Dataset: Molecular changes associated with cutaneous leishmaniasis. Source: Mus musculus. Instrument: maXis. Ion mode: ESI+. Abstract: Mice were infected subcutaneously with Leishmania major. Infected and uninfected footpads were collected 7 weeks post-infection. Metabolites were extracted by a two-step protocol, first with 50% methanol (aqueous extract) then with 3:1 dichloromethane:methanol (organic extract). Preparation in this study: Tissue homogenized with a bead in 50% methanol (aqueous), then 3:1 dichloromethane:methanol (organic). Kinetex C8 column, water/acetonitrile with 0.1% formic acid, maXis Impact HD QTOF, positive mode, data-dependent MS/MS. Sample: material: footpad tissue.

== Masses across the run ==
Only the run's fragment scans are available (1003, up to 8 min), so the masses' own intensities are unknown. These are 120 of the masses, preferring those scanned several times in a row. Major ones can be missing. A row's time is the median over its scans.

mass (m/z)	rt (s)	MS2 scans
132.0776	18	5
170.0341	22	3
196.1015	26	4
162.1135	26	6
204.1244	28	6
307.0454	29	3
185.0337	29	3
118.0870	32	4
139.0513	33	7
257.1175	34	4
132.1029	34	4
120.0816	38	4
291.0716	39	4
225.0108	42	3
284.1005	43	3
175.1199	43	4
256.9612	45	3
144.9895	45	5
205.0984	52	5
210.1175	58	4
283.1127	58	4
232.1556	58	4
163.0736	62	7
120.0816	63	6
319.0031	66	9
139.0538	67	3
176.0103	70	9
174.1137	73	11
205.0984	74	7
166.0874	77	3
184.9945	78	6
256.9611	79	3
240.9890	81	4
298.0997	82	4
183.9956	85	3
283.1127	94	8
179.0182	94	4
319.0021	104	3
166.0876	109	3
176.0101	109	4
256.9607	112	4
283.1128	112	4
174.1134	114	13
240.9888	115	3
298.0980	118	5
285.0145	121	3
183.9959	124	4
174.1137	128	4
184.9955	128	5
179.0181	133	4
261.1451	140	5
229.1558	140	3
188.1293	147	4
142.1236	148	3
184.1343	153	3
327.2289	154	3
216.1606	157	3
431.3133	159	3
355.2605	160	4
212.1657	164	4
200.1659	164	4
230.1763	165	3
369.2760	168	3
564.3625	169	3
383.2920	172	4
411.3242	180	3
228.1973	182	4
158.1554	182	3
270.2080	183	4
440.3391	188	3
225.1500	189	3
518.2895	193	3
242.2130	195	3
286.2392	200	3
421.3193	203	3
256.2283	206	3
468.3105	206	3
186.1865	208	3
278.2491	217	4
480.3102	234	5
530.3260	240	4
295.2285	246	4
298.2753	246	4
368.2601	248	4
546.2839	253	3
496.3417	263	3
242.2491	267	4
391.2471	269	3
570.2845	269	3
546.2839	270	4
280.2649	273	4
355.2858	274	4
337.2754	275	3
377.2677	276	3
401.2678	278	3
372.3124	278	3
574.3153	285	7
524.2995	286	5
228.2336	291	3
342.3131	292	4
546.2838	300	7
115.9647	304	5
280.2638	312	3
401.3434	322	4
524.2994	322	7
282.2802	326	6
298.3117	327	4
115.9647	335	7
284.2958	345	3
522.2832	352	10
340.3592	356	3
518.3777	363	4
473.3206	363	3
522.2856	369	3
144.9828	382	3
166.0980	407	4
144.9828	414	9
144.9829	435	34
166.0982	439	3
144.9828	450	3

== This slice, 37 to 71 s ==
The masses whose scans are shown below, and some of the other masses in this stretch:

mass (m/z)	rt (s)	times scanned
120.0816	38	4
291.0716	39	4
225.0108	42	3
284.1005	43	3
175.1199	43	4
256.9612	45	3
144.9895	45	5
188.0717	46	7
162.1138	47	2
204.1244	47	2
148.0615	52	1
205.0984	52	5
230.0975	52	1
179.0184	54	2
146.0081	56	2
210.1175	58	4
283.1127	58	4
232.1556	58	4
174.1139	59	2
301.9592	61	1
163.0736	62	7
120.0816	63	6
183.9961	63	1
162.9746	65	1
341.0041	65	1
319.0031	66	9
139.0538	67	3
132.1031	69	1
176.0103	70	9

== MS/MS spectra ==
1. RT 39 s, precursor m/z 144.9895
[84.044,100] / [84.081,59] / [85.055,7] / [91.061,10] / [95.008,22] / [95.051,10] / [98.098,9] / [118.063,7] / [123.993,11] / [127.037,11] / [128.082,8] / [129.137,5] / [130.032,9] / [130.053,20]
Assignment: Not annotated.

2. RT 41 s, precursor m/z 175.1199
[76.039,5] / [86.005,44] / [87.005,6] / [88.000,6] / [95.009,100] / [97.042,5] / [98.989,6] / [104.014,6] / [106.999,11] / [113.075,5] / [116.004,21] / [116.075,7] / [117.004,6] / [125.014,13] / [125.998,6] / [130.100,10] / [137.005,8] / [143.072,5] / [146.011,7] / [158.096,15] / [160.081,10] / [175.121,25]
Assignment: The ion is C6H15N4O2+. Much of the strong signal is not assigned to this ion.

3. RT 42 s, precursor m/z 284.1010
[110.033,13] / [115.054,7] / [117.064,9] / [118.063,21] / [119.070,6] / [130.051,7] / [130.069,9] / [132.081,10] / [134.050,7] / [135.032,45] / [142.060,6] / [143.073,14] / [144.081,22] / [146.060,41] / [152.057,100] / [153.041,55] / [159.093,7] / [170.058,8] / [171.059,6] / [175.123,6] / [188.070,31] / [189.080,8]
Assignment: Ion C10H14N5O5+, likely [M+H]+ of C10H13N5O5; structure open. Estimated probability 0.87. Class: Purine nucleosides.
Assigned peaks: 119.070 C5H11O3+; 130.051 C5H8NO3+; 142.060 C5H8N3O2+; 152.057 C5H6N5O+; 153.041 C5H5N4O2+; 189.080 C9H9N4O+
Candidates for C10H13N5O5 [M+H]+, with the chance of each: Guanosine, Nc1nc2c(ncn2C2OC(CO)C(O)C2O)c(=O)[nH]1: 34%; other: 66%

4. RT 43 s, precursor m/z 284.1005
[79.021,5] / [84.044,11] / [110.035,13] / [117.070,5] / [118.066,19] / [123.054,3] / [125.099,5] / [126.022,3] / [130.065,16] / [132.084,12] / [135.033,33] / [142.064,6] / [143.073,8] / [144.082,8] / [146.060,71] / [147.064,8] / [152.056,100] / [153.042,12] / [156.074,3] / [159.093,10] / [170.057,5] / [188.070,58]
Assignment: Ion formula probably C10H14N5O5+. Estimated probability 0.69.
Assigned peaks: 84.044 C4H6NO+; 110.035 C4H4N3O+; 118.066 C8H8N+; 152.056 C5H6N5O+; 153.042 C5H5N4O2+; 170.057 C6H8N3O3+
Candidates for C10H13N5O5 [M+H]+, with the chance of each: Guanosine, Nc1nc2c(ncn2C2OC(CO)C(O)C2O)c(=O)[nH]1: 25%; other: 75%

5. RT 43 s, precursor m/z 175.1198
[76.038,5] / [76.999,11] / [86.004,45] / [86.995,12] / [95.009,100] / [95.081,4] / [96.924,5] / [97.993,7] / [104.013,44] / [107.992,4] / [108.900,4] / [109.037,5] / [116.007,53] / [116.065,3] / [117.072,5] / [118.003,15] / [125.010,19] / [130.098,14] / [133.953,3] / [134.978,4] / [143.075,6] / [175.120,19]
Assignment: The ion is C6H15N4O2+. Much of the strong signal is not assigned to this ion.

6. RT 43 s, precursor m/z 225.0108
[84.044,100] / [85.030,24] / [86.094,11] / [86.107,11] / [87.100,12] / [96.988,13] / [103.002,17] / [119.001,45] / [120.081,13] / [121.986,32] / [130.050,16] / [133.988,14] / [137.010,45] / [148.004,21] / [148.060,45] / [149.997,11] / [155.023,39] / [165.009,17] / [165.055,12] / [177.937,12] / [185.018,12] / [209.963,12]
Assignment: By mass alone: 103.002 C3H3O4+.

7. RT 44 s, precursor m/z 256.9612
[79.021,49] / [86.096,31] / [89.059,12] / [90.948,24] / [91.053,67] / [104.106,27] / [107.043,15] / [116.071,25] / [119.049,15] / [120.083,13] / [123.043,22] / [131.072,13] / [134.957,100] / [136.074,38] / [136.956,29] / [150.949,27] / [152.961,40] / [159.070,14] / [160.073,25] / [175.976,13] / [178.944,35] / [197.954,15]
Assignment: Reads as inorganic or metal-containing ion. A better scan would help confirm this. Estimated probability 0.74.

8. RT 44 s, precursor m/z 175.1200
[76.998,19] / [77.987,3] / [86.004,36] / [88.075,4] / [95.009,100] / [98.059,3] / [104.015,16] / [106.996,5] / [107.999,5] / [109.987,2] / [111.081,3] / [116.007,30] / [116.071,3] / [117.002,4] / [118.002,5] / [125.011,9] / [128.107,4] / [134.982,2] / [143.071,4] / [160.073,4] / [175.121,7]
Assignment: The ion is C6H15N4O2+. Much of the strong signal is not assigned to this ion.

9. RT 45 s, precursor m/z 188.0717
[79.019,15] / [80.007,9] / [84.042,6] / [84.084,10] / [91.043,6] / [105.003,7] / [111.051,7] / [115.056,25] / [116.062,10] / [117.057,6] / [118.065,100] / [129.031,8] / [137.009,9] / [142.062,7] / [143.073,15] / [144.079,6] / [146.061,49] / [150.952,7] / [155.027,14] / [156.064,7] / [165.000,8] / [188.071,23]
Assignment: The ion is C11H10NO2+. Estimated probability 0.99.
Assigned peaks: 79.019 C5H3O+; 115.056 C9H7+; 118.065 C8H8N+; 146.061 C9H8NO+; 188.071 precursor

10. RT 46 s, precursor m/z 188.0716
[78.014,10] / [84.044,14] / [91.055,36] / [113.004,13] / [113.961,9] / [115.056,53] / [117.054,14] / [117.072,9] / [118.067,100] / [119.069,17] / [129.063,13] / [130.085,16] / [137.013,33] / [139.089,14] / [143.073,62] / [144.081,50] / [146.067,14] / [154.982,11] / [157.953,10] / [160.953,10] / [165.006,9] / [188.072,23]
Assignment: The ion is C11H10NO2+. Estimated probability 0.99.
Assigned peaks: 84.044 C4H6NO+; 91.055 C7H7+; 115.056 C9H7+; 118.067 C8H8N+; 144.081 C10H10N+; 188.072 precursor

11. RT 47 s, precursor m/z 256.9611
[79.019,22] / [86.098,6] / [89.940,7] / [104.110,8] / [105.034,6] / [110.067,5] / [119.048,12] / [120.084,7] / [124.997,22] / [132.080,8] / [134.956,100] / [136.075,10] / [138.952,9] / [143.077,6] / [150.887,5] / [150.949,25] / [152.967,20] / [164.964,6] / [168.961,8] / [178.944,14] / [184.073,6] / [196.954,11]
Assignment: Reads as inorganic or metal-containing ion. A better scan would help confirm this. Estimated probability 0.78.

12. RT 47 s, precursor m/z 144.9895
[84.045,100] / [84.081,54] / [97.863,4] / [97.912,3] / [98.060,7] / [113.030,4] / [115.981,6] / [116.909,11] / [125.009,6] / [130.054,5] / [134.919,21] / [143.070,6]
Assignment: No annotation.

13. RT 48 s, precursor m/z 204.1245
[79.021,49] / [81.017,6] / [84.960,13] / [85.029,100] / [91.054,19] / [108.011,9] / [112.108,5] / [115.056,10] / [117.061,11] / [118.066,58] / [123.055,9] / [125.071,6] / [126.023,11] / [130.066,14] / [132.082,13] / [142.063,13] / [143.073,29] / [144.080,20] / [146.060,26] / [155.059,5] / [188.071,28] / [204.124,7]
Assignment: The ion is C9H18NO4+. Estimated probability 1.00.
Assigned peaks: 85.029 C4H5O2+; 91.054 C7H7+; 115.056 C9H7+; 118.066 C8H8N+; 132.082 C9H10N+; 204.124 precursor

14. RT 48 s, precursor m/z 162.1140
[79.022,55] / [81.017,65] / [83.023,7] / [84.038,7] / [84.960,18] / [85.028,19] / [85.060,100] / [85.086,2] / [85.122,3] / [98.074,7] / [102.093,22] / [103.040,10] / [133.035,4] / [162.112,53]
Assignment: The ion is C7H16NO3+. Much of the strong signal is not assigned to this ion.

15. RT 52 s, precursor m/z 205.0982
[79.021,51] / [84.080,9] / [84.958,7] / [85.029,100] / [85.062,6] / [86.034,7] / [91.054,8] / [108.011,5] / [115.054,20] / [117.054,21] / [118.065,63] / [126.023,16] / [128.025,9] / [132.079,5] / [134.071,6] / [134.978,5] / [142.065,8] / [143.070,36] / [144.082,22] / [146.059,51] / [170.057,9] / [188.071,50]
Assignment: Ion C11H13N2O2+, likely [M+H]+ of C11H12N2O2; structure open. Estimated probability 0.90.
Assigned peaks: 84.080 C5H10N+; 85.029 C4H5O2+; 91.054 C7H7+; 115.054 C9H7+; 118.065 C8H8N+; 142.065 C10H8N+; 144.082 C10H10N+; 146.059 C9H8NO+; 188.071 C11H10NO2+
Candidates for C11H12N2O2 [M+H]+, with the chance of each: Tryptophan, NC(Cc1c[nH]c2ccccc12)C(=O)O: 34%; other: 66%

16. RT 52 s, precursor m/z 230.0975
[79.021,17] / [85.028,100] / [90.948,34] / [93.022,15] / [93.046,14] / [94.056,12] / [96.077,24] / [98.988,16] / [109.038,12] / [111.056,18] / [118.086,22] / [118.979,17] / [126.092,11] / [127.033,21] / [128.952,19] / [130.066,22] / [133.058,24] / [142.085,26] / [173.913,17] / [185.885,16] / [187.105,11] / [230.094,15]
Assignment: By mass alone: 118.086 C5H12NO2+, 111.056 C5H7N2O+.

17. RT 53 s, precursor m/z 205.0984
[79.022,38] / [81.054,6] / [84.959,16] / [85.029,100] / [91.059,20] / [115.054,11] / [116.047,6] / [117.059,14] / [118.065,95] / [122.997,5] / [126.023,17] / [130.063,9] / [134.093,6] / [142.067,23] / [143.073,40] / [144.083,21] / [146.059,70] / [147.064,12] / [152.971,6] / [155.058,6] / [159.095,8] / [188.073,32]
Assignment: Ion C11H13N2O2+, likely [M+H]+ of C11H12N2O2; structure open. Estimated probability 0.90.
Assigned peaks: 85.029 C4H5O2+; 115.054 C9H7+; 118.065 C8H8N+; 142.067 C10H8N+; 144.083 C10H10N+; 146.059 C9H8NO+; 188.073 C11H10NO2+
Candidates for C11H12N2O2 [M+H]+, with the chance of each: Tryptophan, NC(Cc1c[nH]c2ccccc12)C(=O)O: 34%; other: 66%

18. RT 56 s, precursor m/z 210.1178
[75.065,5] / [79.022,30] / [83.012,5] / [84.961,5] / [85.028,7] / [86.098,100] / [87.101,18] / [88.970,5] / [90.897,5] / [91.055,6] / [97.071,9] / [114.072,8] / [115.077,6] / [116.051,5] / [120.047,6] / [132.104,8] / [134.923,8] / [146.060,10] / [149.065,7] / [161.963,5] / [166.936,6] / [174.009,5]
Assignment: Tentative formulas, best first: C8H20NO3S+, score 0.12. By mass alone: 86.098 C5H12N+. Possible markers: 86.098 (leucine or isoleucine immonium).

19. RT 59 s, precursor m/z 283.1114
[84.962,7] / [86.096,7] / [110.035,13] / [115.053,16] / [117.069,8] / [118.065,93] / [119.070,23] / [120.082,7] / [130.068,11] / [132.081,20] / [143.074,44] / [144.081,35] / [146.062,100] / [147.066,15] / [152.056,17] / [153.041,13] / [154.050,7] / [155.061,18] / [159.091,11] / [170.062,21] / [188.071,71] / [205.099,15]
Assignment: Tentative formulas, best first: C13H19N2O3S+, score 0.28. By mass alone: 86.096 C5H12N+.

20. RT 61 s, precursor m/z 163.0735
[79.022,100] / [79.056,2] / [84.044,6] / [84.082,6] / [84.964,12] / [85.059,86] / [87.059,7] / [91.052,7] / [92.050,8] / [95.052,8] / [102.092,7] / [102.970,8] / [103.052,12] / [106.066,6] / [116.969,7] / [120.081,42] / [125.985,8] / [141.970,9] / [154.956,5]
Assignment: Precursor loses C2H4O2 to 103.052. By mass alone: 84.082 C5H10N+.

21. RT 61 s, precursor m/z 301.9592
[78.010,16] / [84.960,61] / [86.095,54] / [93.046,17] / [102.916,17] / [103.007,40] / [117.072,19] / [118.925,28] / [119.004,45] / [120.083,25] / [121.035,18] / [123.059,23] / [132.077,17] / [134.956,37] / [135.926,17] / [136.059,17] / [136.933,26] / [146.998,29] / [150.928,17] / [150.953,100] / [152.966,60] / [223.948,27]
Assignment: By mass alone: 86.095 C5H12N+. Possible markers: 86.095 (leucine or isoleucine immonium).

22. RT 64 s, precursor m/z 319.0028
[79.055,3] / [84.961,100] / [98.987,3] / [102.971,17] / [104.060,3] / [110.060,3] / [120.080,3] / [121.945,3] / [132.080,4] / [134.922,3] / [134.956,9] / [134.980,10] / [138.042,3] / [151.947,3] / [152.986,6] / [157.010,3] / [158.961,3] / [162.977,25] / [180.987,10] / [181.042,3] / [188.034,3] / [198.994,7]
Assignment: Reads as inorganic or metal-containing ion. A better scan would help confirm this. Estimated probability 0.76.

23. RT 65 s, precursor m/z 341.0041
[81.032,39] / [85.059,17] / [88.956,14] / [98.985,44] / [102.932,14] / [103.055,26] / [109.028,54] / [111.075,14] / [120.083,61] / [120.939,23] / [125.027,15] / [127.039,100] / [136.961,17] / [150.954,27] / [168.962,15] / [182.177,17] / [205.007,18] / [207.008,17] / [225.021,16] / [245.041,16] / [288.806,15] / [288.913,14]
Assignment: The ion is C6H15O12P2+. A better scan would help confirm this. Much of the strong signal is not assigned to this ion.

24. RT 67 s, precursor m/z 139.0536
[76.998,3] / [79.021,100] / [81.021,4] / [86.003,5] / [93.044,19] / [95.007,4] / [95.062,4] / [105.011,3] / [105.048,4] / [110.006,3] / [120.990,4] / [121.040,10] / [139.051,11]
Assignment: Ion C3H11N2O2S+, likely [M+H]+ of C3H10N2O2S; structure open. A better scan would help confirm this. Estimated probability 0.75.
Assigned peaks: 79.021 C2H7OS+

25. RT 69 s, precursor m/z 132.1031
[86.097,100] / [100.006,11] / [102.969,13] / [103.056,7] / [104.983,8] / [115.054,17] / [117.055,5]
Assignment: Ion C6H14NO2+, likely [M+H]+ of C6H13NO2; structure open. Estimated probability 0.88.
Assigned peaks: 86.097 C5H12N+
Candidates for C6H13NO2 [M+H]+, with the chance of each: Leucine, CC(C)CC(N)C(=O)O: 18%; Isoleucine, CCC(C)C(N)C(=O)O: 4%; other: 78%

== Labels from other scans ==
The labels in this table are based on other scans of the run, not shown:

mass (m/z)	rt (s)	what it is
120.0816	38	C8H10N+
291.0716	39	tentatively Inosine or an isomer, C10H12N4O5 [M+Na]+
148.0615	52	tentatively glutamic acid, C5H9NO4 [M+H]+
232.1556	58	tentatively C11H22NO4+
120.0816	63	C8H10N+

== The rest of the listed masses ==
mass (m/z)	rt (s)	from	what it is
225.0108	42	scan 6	unknown
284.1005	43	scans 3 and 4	probably C10H13N5O5 [M+H]+
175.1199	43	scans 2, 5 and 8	probably C6H15N4O2+ (the spectrum may be mixed)
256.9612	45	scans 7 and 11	probably an inorganic or metal-containing ion
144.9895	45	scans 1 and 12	unknown
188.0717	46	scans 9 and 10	C11H10NO2+
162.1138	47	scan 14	probably C7H16NO3+ (the spectrum may be mixed)
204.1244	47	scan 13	C9H18NO4+
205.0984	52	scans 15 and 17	probably C11H12N2O2 [M+H]+
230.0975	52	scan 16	unknown
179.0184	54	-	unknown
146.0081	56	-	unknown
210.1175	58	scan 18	unknown
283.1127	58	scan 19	unknown
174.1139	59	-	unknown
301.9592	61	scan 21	unknown
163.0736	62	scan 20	unknown
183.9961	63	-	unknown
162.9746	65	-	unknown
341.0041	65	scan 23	probably C6H15O12P2+ (the spectrum may be mixed)
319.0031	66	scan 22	probably an inorganic or metal-containing ion
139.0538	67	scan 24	probably C3H10N2O2S [M+H]+
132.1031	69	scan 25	probably C6H13NO2 [M+H]+
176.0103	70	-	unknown